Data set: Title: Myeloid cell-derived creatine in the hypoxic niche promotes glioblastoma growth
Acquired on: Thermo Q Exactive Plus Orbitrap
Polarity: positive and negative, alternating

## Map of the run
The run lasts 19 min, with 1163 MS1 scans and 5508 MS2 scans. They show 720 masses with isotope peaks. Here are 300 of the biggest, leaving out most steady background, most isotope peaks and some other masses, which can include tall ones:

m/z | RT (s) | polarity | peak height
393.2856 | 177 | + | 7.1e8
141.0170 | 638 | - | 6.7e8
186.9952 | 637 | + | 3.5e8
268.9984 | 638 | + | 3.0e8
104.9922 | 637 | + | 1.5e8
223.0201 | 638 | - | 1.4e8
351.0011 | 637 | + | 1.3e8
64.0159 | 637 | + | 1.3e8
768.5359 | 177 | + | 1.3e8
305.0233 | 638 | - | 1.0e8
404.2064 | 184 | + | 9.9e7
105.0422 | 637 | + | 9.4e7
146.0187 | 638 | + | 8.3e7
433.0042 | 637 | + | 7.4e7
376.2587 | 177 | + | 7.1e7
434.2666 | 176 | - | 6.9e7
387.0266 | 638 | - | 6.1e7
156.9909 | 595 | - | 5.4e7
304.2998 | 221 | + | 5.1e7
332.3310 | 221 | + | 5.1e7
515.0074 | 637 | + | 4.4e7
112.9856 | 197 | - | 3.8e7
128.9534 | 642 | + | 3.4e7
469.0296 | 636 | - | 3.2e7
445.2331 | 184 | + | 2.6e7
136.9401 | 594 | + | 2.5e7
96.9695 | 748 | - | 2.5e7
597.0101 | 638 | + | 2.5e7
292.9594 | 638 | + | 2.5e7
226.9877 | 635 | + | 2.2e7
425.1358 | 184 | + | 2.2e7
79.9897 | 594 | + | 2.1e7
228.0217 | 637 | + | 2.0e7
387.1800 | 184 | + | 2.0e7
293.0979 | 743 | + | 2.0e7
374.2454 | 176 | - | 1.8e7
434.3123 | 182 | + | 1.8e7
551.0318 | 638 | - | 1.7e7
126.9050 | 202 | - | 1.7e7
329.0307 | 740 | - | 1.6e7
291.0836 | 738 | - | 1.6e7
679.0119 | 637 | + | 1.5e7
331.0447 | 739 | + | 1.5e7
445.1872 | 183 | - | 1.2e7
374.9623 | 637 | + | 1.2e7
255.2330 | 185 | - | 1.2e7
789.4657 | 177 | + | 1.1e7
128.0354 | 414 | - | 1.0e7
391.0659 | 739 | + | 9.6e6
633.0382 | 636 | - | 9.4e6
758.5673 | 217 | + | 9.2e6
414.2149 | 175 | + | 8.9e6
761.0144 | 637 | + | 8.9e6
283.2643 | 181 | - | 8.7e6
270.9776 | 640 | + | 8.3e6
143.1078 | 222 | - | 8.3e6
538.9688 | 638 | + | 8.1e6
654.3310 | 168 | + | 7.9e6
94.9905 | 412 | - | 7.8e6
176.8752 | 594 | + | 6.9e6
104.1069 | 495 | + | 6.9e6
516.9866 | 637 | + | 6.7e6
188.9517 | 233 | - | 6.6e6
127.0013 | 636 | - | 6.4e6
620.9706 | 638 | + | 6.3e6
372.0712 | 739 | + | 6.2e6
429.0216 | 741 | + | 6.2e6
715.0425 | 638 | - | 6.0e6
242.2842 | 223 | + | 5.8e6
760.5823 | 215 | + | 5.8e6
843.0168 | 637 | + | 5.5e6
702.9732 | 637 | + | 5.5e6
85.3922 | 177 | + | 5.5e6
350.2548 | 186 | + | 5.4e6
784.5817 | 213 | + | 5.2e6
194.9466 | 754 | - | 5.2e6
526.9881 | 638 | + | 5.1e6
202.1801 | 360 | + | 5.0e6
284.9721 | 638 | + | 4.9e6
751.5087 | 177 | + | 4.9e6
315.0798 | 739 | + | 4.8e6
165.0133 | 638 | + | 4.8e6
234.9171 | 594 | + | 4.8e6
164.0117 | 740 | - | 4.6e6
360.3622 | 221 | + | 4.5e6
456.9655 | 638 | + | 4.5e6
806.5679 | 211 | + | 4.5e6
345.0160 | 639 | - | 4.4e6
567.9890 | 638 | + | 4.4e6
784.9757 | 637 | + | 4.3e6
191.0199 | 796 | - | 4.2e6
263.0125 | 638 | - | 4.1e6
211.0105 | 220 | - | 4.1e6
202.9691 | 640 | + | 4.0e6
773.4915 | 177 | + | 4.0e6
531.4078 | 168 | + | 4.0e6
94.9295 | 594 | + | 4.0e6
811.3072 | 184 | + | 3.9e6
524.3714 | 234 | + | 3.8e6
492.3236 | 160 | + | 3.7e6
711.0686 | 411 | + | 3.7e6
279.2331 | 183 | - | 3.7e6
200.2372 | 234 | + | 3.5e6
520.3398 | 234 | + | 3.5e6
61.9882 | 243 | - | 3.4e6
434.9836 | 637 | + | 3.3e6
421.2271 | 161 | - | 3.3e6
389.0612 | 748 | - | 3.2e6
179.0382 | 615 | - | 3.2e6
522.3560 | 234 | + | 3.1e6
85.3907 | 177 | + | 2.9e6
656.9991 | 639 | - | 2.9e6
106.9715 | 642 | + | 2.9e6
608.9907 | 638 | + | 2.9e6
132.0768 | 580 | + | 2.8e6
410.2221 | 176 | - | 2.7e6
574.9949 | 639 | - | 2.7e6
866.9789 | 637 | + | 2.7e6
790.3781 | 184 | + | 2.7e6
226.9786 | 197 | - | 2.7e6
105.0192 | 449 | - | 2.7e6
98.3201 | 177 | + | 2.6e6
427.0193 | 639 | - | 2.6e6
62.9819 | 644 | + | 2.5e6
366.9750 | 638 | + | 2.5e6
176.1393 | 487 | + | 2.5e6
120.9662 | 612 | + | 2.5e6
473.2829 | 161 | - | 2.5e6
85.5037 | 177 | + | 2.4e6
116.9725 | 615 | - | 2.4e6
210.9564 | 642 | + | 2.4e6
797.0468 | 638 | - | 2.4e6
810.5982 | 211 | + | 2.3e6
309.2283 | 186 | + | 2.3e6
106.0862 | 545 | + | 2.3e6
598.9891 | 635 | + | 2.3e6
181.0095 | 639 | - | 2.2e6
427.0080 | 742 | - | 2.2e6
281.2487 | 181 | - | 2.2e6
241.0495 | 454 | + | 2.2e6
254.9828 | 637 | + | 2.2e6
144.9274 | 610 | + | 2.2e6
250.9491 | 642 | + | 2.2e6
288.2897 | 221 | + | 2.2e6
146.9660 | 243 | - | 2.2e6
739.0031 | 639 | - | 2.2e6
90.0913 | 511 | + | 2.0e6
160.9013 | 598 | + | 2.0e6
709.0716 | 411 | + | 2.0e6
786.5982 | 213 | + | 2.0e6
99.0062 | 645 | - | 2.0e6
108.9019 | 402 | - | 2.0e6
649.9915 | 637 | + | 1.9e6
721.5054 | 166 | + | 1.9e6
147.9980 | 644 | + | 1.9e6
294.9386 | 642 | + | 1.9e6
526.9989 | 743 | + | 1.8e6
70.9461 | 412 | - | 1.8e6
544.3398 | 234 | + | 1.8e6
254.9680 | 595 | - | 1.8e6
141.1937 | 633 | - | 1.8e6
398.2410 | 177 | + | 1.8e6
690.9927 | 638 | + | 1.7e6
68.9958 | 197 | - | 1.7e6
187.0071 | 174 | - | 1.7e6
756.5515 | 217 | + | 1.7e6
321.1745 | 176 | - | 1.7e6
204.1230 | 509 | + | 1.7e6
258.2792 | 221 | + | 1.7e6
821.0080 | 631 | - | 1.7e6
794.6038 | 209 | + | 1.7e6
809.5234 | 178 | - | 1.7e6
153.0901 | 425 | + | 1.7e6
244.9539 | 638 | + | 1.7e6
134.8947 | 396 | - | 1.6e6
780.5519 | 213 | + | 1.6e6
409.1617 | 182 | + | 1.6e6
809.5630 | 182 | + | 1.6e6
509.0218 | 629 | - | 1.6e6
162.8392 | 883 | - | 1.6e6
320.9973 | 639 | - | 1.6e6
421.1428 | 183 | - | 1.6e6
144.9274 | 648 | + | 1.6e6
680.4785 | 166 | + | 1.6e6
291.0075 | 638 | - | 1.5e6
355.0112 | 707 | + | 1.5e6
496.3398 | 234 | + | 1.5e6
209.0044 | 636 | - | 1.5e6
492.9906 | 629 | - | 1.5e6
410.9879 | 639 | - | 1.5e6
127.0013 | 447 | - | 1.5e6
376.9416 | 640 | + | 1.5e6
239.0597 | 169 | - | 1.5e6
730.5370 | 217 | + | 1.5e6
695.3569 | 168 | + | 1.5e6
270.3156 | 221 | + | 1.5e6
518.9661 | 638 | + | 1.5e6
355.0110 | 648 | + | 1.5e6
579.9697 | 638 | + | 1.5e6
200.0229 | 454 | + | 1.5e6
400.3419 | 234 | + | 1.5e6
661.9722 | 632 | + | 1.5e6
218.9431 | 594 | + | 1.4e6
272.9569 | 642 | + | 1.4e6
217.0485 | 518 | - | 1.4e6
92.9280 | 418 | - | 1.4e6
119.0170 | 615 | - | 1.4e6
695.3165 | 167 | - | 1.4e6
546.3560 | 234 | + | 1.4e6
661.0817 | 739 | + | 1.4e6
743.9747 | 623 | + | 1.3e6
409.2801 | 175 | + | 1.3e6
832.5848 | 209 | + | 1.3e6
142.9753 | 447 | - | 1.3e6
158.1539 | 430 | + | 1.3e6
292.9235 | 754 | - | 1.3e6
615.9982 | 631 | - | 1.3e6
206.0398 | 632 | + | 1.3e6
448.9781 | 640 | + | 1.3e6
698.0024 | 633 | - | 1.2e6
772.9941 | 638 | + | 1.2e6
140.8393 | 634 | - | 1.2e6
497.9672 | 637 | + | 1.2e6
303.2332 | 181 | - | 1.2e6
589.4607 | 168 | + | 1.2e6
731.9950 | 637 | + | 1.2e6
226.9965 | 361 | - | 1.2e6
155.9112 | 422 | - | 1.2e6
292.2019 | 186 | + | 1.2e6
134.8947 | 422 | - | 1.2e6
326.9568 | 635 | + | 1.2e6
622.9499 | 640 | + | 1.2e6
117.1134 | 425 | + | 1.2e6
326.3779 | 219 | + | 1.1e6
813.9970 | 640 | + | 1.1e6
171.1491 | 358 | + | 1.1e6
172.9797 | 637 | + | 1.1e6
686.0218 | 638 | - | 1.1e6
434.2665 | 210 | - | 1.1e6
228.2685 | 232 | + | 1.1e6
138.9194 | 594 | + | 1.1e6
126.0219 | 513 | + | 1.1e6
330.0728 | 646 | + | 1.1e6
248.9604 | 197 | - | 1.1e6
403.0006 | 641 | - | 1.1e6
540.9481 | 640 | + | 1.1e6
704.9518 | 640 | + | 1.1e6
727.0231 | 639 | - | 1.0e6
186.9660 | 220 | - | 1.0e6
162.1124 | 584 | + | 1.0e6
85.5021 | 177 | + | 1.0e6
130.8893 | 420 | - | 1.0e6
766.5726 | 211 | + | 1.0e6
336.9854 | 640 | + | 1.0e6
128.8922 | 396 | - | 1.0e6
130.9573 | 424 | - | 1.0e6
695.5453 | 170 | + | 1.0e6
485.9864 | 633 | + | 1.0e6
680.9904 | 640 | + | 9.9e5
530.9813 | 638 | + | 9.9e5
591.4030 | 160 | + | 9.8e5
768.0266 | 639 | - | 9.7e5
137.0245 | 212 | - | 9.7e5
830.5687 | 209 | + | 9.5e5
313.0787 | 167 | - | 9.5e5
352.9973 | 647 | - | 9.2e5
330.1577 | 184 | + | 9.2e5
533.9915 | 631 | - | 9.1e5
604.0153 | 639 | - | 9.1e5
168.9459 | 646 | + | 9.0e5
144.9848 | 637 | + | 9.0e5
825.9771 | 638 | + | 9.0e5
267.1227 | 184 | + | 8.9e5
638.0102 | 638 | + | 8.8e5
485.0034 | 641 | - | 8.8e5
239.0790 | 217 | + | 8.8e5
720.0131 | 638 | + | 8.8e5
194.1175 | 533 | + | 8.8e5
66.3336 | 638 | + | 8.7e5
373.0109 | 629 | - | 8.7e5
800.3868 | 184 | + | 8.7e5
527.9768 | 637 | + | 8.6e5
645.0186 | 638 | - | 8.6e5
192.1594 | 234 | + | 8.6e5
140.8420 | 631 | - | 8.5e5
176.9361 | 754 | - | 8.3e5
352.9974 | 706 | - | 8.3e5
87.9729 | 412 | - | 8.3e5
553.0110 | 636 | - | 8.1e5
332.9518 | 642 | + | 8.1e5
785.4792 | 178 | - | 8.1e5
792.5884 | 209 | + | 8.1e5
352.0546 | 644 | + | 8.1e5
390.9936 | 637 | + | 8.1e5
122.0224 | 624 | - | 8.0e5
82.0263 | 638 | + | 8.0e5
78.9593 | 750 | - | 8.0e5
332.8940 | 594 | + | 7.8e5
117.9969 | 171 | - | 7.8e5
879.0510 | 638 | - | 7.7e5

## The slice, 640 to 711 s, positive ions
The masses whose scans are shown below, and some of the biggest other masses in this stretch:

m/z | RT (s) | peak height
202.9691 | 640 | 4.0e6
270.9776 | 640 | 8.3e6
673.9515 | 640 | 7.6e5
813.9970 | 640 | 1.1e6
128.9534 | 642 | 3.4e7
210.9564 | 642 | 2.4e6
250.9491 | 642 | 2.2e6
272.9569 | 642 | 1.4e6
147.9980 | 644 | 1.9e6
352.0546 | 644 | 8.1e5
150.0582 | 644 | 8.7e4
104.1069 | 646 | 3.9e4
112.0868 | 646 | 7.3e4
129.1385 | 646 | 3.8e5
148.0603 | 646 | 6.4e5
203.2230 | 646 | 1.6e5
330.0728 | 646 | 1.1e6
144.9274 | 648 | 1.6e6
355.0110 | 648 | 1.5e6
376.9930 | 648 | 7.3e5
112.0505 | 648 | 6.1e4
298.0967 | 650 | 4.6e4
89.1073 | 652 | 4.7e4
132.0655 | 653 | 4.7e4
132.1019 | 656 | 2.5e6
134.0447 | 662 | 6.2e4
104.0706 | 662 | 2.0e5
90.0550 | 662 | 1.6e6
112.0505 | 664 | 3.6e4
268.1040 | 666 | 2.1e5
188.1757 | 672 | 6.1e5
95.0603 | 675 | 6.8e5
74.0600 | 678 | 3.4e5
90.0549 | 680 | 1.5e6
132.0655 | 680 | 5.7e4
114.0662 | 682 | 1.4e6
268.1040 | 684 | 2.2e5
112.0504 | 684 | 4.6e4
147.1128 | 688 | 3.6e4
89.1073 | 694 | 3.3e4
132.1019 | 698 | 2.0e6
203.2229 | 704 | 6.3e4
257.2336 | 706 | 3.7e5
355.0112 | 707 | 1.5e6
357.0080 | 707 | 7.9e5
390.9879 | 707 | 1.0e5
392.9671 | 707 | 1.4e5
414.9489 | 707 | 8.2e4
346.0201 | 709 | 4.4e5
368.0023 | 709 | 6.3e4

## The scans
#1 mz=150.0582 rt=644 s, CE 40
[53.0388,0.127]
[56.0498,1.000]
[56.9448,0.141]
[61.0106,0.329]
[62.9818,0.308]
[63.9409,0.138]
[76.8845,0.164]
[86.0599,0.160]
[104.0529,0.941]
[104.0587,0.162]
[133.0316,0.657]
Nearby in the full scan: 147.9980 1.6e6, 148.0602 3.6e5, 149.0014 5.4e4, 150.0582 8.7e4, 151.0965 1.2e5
[M+H]+ of C5H11NO2S, probably Methionine, CSCCC(N)C(=O)O. (p = 0.87). Class: Carboxylic acids and derivatives.
Peak formulas, by exact mass:
  53.0388 C4H5+
  56.0498 C3H6N+ (C2H6O2S lost)
  61.0106 C2H5S+ (C3H7NO2 lost)
  86.0599 C4H8NO+ (CH4OS lost)
  104.0529 C4H10NS+ (CH2O2 lost)
  133.0316 C5H9O2S+ (NH3 lost)
Possible structures for C5H11NO2S [M+H]+ (probability):
  Methionine, CSCCC(N)C(=O)O (87%)
  not listed (13%)

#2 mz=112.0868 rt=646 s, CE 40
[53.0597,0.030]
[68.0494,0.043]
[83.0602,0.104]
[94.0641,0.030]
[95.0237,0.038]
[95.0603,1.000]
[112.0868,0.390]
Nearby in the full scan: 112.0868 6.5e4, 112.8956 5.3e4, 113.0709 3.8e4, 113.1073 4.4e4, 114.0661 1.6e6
Best structure, with high confidence: Histamine, NCCc1c[nH]cn1 (C5H9N3, [M+H]+). (p = 0.97).
Peak formulas, by exact mass:
  68.0494 C4H6N+ (CH4N2 lost)
  83.0602 C4H7N2+ (CH3N lost)
  95.0603 C5H7N2+ (NH3 lost)
  112.0868 C5H10N3+ precursor
Possible structures for C5H9N3 [M+H]+ (probability):
  Histamine, NCCc1c[nH]cn1 (97%)
  not listed (3%)

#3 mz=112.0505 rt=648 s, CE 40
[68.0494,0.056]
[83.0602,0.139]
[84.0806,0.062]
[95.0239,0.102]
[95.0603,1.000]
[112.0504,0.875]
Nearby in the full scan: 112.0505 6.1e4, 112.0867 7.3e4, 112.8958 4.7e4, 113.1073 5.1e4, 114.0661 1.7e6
Likely formula C4H5N3O ([M+H]+, ion C4H6N3O+). The spectrum may be mixed.

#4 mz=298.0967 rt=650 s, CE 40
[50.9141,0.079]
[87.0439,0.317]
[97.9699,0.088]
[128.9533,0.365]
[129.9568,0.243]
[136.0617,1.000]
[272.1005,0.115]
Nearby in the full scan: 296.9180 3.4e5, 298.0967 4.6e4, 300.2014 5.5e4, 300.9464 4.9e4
Likely formula C11H15N5O3S ([M+H]+, ion C11H16N5O3S+). (p = 0.74).
Peak formulas, by exact mass:
  87.0439 C4H7O2+
  97.9699 C3NOS+
  136.0617 C5H6N5+
Possible structures for C11H15N5O3S [M+H]+ (probability):
  5'-methylthioadenosine, CSCC1OC(n2cnc3c(N)ncnc32)C(O)C1O (17%)
  not listed (83%)

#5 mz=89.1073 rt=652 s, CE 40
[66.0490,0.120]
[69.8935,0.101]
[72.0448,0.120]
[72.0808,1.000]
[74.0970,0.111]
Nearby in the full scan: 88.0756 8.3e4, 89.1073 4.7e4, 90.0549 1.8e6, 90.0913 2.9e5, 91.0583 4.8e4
Likely formula C4H12N2 ([M+H]+, ion C4H13N2+). (p = 0.90). Class: Organonitrogen compounds.
Peak formulas, by exact mass:
  72.0808 C4H10N+ (NH3 lost)
Possible structures for C4H12N2 [M+H]+ (probability):
  Putrescine, NCCCCN (40%)
  1,1-Dimethylethylenediamine, CN(C)CCN (3%)
  not listed (57%)

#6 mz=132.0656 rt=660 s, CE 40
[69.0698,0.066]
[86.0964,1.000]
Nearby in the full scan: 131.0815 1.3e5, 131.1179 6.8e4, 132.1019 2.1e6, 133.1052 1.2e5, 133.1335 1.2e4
Best ion formula, uncertain: C5H10NO3+. The call may need more than this one scan. Some main peaks are unassigned, so the spectrum may be mixed. The spectrum may be mixed.

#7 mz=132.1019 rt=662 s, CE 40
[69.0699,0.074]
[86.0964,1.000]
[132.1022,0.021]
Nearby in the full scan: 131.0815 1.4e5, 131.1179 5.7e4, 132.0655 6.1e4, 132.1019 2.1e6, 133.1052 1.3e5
[M+H]+ of C6H13NO2; a weak lead is Isoleucine, CCC(C)C(N)C(=O)O or something close to it. (p = 0.53). Class: Carboxylic acids and derivatives.
Peak formulas, by exact mass:
  69.0699 C5H9+ (CH5NO2 lost)
  86.0964 C5H12N+ (CH2O2 lost)
  132.1022 C6H14NO2+ precursor

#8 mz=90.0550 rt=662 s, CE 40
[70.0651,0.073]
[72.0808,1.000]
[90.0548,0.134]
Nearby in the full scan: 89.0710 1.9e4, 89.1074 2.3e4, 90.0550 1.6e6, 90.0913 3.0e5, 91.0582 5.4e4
Composition C3H8NO2+; not identified further. Some main peaks are unassigned, so the spectrum may be mixed.

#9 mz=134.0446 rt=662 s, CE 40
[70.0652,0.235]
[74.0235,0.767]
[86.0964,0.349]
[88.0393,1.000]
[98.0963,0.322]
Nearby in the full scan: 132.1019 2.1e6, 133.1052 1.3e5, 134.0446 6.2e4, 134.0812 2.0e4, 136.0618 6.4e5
Likely formula C4H7NO4 ([M+H]+, ion C4H8NO4+). (p = 0.92). Class: Carboxylic acids and derivatives.
Peak formulas, by exact mass:
  74.0235 C2H4NO2+ (C2H4O2 lost)
  88.0393 C3H6NO2+ (CH2O2 lost)
Possible structures for C4H7NO4 [M+H]+ (probability):
  Aspartic acid, NC(CC(=O)O)C(=O)O (48%)
  not listed (52%)

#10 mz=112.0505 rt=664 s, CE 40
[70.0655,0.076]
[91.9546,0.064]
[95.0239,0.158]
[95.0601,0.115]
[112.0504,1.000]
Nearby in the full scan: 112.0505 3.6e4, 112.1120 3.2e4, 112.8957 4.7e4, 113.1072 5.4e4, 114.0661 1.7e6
Likely formula C4H5N3O ([M+H]+, ion C4H6N3O+).

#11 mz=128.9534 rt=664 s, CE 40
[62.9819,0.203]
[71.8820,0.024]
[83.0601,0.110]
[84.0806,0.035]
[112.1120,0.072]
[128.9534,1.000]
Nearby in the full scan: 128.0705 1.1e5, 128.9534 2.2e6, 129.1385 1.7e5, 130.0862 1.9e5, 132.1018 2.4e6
Unassigned.

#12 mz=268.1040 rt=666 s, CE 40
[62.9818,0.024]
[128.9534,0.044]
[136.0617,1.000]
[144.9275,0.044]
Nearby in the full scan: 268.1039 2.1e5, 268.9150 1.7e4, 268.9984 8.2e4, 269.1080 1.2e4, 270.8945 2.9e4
[M+H]+ of C10H13N5O4; a weak lead is Adenosine, Nc1ncnc2c1ncn2C1OC(CO)C(O)C1O or something close to it. (p = 0.59).
Peak formulas, by exact mass:
  136.0617 C5H6N5+
Possible structures for C10H13N5O4 [M+H]+ (probability):
  Adenosine, Nc1ncnc2c1ncn2C1OC(CO)C(O)C1O (32%)
  not listed (68%)

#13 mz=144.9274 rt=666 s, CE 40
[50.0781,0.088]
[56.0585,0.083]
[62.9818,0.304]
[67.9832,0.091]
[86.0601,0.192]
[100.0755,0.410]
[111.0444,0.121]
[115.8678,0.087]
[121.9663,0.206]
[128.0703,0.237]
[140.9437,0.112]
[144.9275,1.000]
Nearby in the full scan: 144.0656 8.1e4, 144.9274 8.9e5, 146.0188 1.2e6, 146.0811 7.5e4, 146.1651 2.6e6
Not annotated.

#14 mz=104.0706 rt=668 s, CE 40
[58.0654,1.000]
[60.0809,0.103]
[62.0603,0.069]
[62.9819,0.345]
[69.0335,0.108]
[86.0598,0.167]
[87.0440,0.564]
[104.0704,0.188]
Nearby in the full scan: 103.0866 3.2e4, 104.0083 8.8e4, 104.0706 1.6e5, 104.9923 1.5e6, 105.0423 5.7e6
Likely formula C4H9NO2 ([M+H]+, ion C4H10NO2+). A better scan would help confirm this. (p = 0.92).
Peak formulas, by exact mass:
  58.0654 C3H8N+ (CH2O2 lost)
  60.0809 C3H10N+ (CO2 lost)
  62.0603 C2H8NO+ (C2H2O lost)
  69.0335 C4H5O+ (H2O + NH3 lost)
  86.0598 C4H8NO+ (H2O lost)
  87.0440 C4H7O2+ (NH3 lost)
  104.0704 C4H10NO2+ precursor
Possible structures for C4H9NO2 [M+H]+ (probability):
  gamma-Aminobutyric acid, NCCCC(=O)O (35%)
  2-aminobutyric acid, CCC(N)C(=O)O (3%)
  not listed (62%)

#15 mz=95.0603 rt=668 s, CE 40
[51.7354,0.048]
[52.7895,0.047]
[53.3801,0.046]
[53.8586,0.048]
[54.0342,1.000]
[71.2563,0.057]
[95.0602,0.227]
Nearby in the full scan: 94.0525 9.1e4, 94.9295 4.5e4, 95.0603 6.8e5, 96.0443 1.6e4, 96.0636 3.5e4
Composition C5H7N2+; not identified further. Another ion of the same compound would help confirm this. (p = 0.96).
Peak formulas, by exact mass:
  54.0342 C3H4N+ (C2H3N lost)
  95.0602 C5H7N2+ precursor

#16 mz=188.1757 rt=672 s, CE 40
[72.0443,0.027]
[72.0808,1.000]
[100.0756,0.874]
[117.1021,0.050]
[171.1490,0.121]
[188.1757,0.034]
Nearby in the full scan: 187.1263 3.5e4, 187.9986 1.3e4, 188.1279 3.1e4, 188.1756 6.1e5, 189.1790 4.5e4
[M+H]+ of C9H21N3O; probably N8-Acetylspermidine, CC(=O)NCCCCNCCCN or a near isomer. (p = 0.71). Class: Carboximidic acids and derivatives.
Peak formulas, by exact mass:
  72.0808 C4H10N+
  100.0756 C5H10NO+ (C4H12N2 lost)
  117.1021 C5H13N2O+ (C4H9N lost)
  171.1490 C9H19N2O+ (NH3 lost)
  188.1757 C9H22N3O+ precursor

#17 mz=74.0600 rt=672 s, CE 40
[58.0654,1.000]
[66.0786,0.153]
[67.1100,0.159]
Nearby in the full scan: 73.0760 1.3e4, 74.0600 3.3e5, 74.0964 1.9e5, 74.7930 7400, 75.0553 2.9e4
Composition C3H8NO+; not identified further. A better scan would help confirm this.

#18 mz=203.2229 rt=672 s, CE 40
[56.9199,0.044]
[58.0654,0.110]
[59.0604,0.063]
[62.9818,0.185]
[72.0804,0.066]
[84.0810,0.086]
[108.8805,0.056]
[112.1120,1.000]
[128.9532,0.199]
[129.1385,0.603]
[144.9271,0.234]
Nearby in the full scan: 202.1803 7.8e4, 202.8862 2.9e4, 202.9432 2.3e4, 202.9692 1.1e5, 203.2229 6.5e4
Composition C10H27N4+; not identified further. A better scan would help confirm this. Some main peaks are unassigned, so the spectrum may be mixed. The spectrum may be mixed.

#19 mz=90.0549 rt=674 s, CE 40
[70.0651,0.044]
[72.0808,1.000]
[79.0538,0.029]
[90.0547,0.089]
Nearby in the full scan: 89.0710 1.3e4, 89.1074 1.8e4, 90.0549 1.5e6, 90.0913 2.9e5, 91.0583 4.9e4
Composition C3H8NO2+; not identified further. Some main peaks are unassigned, so the spectrum may be mixed.

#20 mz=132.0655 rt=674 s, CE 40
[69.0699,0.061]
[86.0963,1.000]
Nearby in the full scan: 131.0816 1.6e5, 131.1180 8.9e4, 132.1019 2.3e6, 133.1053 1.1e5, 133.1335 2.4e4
Best ion formula, uncertain: C5H10NO3+. The call may need more than this one scan. Some main peaks are unassigned, so the spectrum may be mixed. The spectrum may be mixed.

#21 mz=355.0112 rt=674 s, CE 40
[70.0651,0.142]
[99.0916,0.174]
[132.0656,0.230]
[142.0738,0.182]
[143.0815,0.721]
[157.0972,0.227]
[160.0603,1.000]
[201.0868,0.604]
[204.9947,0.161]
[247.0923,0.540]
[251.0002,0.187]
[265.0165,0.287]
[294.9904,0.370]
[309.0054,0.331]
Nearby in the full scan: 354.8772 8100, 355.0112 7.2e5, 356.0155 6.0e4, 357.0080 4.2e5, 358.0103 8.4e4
Neutral losses: CH2O2 to 309.0054, C2H4O2 to 294.9904. By mass alone: 143.0815 C6H11N2O2+, 132.0656 C5H10NO3+, 99.0916 C5H11N2+, 70.0651 C4H8N+.

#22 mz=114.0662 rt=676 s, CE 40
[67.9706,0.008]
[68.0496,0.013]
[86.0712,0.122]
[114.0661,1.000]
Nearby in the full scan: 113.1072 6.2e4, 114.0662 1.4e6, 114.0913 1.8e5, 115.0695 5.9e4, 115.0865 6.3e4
Likely formula C4H7N3O ([M+H]+, ion C4H8N3O+). (p = 0.82).
Peak formulas, by exact mass:
  86.0712 C3H8N3+ (CO lost)
  114.0661 C4H8N3O+ precursor
Possible structures for C4H7N3O [M+H]+ (probability):
  Creatinine, CN1CC(=O)NC1=N (11%)
  not listed (89%)

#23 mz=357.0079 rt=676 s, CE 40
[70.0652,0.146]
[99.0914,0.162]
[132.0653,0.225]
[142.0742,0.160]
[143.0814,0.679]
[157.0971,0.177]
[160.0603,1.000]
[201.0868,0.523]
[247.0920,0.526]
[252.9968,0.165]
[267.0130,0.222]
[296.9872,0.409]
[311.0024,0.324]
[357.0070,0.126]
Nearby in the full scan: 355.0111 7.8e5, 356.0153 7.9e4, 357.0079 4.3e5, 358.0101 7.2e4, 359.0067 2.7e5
Neutral losses: CH2O2 to 311.0024, C2H4O2 to 296.9872. By mass alone: 143.0814 C6H11N2O2+, 132.0653 C5H10NO3+, 99.0914 C5H11N2+, 70.0652 C4H8N+.

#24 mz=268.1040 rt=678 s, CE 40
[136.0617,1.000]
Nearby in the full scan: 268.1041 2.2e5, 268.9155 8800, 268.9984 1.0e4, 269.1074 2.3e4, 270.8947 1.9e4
[M+H]+ of C10H13N5O4; a weak lead is Adenosine, Nc1ncnc2c1ncn2C1OC(CO)C(O)C1O or something close to it. (p = 0.52).
Peak formulas, by exact mass:
  136.0617 C5H6N5+
Possible structures for C10H13N5O4 [M+H]+ (probability):
  Adenosine, Nc1ncnc2c1ncn2C1OC(CO)C(O)C1O (36%)
  not listed (64%)

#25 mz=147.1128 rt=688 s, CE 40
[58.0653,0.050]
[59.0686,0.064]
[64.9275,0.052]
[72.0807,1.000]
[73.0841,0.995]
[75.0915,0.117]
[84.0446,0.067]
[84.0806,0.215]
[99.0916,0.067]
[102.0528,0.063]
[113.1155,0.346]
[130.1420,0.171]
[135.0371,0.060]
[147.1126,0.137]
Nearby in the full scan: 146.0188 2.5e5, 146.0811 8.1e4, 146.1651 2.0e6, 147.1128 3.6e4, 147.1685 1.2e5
Composition C6H15N2O2+; not identified further. The spectrum may be mixed.

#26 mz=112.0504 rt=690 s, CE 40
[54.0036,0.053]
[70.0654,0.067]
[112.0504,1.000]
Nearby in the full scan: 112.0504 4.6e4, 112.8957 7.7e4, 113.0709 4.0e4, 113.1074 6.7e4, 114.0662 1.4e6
Composition C4H6N3O+; not identified further. A better scan would help confirm this.

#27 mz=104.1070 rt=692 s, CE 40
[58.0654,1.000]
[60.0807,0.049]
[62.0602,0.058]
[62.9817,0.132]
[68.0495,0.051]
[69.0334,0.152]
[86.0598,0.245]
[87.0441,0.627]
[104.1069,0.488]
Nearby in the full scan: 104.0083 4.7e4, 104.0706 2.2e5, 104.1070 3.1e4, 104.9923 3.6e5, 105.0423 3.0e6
[M]+ of C5H14NO; probably Choline, C[N+](C)(C)CCO or a near isomer. The spectrum may be mixed.

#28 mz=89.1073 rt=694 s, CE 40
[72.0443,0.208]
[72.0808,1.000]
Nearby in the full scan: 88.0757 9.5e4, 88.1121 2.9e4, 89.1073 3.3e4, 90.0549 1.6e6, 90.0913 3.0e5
[M+H]+ of C4H12N2; a weak lead is Putrescine, NCCCCN or something close to it. (p = 0.62) Class: Organonitrogen compounds. The spectrum may be mixed.
Peak formulas, by exact mass:
  72.0808 C4H10N+ (NH3 lost)
Possible structures for C4H12N2 [M+H]+ (probability):
  Putrescine, NCCCCN (46%)
  not listed (54%)

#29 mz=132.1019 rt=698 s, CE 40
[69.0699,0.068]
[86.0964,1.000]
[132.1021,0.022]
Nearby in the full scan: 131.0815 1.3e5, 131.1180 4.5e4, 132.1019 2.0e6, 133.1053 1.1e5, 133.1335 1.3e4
[M+H]+ of C6H13NO2; a weak lead is Isoleucine, CCC(C)C(N)C(=O)O or something close to it. (p = 0.53). Class: Carboxylic acids and derivatives.
Peak formulas, by exact mass:
  69.0699 C5H9+ (CH5NO2 lost)
  86.0964 C5H12N+ (CH2O2 lost)
  132.1021 C6H14NO2+ precursor

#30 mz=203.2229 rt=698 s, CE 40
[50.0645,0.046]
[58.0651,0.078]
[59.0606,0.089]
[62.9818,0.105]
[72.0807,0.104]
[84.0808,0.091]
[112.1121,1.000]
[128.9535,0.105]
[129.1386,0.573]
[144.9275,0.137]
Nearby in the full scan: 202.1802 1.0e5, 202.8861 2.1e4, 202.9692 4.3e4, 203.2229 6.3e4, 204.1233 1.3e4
Composition C10H27N4+; not identified further. Some main peaks are unassigned, so the spectrum may be mixed. The spectrum may be mixed.

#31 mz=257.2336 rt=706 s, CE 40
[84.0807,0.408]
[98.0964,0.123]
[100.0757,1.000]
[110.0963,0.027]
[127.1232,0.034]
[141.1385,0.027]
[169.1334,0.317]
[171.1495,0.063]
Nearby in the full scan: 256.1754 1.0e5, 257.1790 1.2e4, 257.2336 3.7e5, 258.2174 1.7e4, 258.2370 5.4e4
Likely formula C13H28N4O ([M+H]+, ion C13H29N4O+). (p = 0.74).
Peak formulas, by exact mass:
  84.0807 C5H10N+
  98.0964 C6H12N+
  100.0757 C5H10NO+
  169.1334 C9H17N2O+ (C4H12N2 lost)
  171.1495 C9H19N2O+ (C4H10N2 lost)

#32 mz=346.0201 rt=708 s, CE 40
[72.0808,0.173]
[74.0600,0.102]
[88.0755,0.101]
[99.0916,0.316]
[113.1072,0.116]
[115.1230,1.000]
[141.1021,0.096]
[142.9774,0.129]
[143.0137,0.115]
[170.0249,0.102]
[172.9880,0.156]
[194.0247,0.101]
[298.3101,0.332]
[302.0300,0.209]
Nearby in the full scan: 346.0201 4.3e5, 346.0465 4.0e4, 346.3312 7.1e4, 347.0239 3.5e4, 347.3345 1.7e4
Neutral losses: CO2 to 302.0300. By mass alone: 141.1021 C7H13N2O+, 115.1230 C6H15N2+, 113.1072 C6H13N2+, 99.0916 C5H11N2+, 88.0755 C4H10NO+, 74.0600 C3H8NO+, 72.0808 C4H10N+.

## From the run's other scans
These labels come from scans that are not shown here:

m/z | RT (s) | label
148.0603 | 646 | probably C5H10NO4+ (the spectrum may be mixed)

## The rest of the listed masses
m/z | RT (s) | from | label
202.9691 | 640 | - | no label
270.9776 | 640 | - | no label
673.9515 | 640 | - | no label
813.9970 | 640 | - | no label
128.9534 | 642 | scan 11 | no label
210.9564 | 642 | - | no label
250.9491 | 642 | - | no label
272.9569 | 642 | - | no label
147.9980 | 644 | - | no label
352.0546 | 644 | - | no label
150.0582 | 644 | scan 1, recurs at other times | likely Methionine, C5H11NO2S [M+H]+ (perhaps background, or a peak's tail)
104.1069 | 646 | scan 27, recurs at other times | likely Choline or an isomer, C5H14NO [M]+ (the spectrum may be mixed) (perhaps background, or a peak's tail)
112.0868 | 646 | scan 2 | Histamine, C5H9N3 [M+H]+
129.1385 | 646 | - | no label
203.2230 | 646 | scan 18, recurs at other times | probably C10H27N4+ (the spectrum may be mixed) (perhaps background, or a peak's tail)
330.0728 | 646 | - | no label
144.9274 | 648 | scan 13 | no label
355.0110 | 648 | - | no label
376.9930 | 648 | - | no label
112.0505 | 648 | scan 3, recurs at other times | probably C4H5N3O [M+H]+ (the spectrum may be mixed) (perhaps background, or a peak's tail)
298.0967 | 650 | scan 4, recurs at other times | probably C11H15N5O3S [M+H]+ (perhaps background, or a peak's tail)
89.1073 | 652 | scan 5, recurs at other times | probably C4H12N2 [M+H]+ (perhaps background, or a peak's tail)
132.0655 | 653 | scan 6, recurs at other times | tentatively C5H10NO3+ (the spectrum may be mixed) (perhaps background, or a peak's tail)
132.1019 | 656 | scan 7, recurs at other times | tentatively Isoleucine or an isomer, C6H13NO2 [M+H]+ (perhaps background, or a peak's tail)
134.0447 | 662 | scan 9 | probably C4H7NO4 [M+H]+
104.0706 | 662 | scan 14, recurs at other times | probably C4H9NO2 [M+H]+ (perhaps background, or a peak's tail)
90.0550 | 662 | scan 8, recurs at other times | probably C3H8NO2+ (the spectrum may be mixed) (perhaps background, or a peak's tail)
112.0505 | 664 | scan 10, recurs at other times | probably C4H5N3O [M+H]+ (perhaps background, or a peak's tail)
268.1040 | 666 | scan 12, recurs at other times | tentatively Adenosine or an isomer, C10H13N5O4 [M+H]+ (perhaps background, or a peak's tail)
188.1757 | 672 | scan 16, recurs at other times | likely N8-Acetylspermidine or an isomer, C9H21N3O [M+H]+ (perhaps background, or a peak's tail)
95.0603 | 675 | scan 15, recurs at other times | probably C5H7N2+ (perhaps background, or a peak's tail)
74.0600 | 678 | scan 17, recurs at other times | probably C3H8NO+ (perhaps background, or a peak's tail)
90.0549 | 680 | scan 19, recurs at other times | probably C3H8NO2+ (the spectrum may be mixed) (perhaps background, or a peak's tail)
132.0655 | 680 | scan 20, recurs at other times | tentatively C5H10NO3+ (the spectrum may be mixed) (perhaps background, or a peak's tail)
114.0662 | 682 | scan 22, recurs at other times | probably C4H7N3O [M+H]+ (perhaps background, or a peak's tail)
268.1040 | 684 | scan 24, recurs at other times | tentatively Adenosine or an isomer, C10H13N5O4 [M+H]+ (perhaps background, or a peak's tail)
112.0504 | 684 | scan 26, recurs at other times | probably C4H6N3O+ (perhaps background, or a peak's tail)
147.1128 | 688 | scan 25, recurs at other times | probably C6H15N2O2+ (the spectrum may be mixed) (perhaps background, or a peak's tail)
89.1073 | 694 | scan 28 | tentatively Putrescine or an isomer, C4H12N2 [M+H]+ (the spectrum may be mixed)
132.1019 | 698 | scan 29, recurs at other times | tentatively Isoleucine or an isomer, C6H13NO2 [M+H]+ (perhaps background, or a peak's tail)
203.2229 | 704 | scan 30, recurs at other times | probably C10H27N4+ (the spectrum may be mixed) (perhaps background, or a peak's tail)
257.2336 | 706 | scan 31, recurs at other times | probably C13H28N4O [M+H]+ (perhaps background, or a peak's tail)
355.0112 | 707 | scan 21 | no label
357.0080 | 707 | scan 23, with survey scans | probably an isotope peak of 355.0112
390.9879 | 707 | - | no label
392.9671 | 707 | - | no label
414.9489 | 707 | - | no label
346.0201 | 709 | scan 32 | no label
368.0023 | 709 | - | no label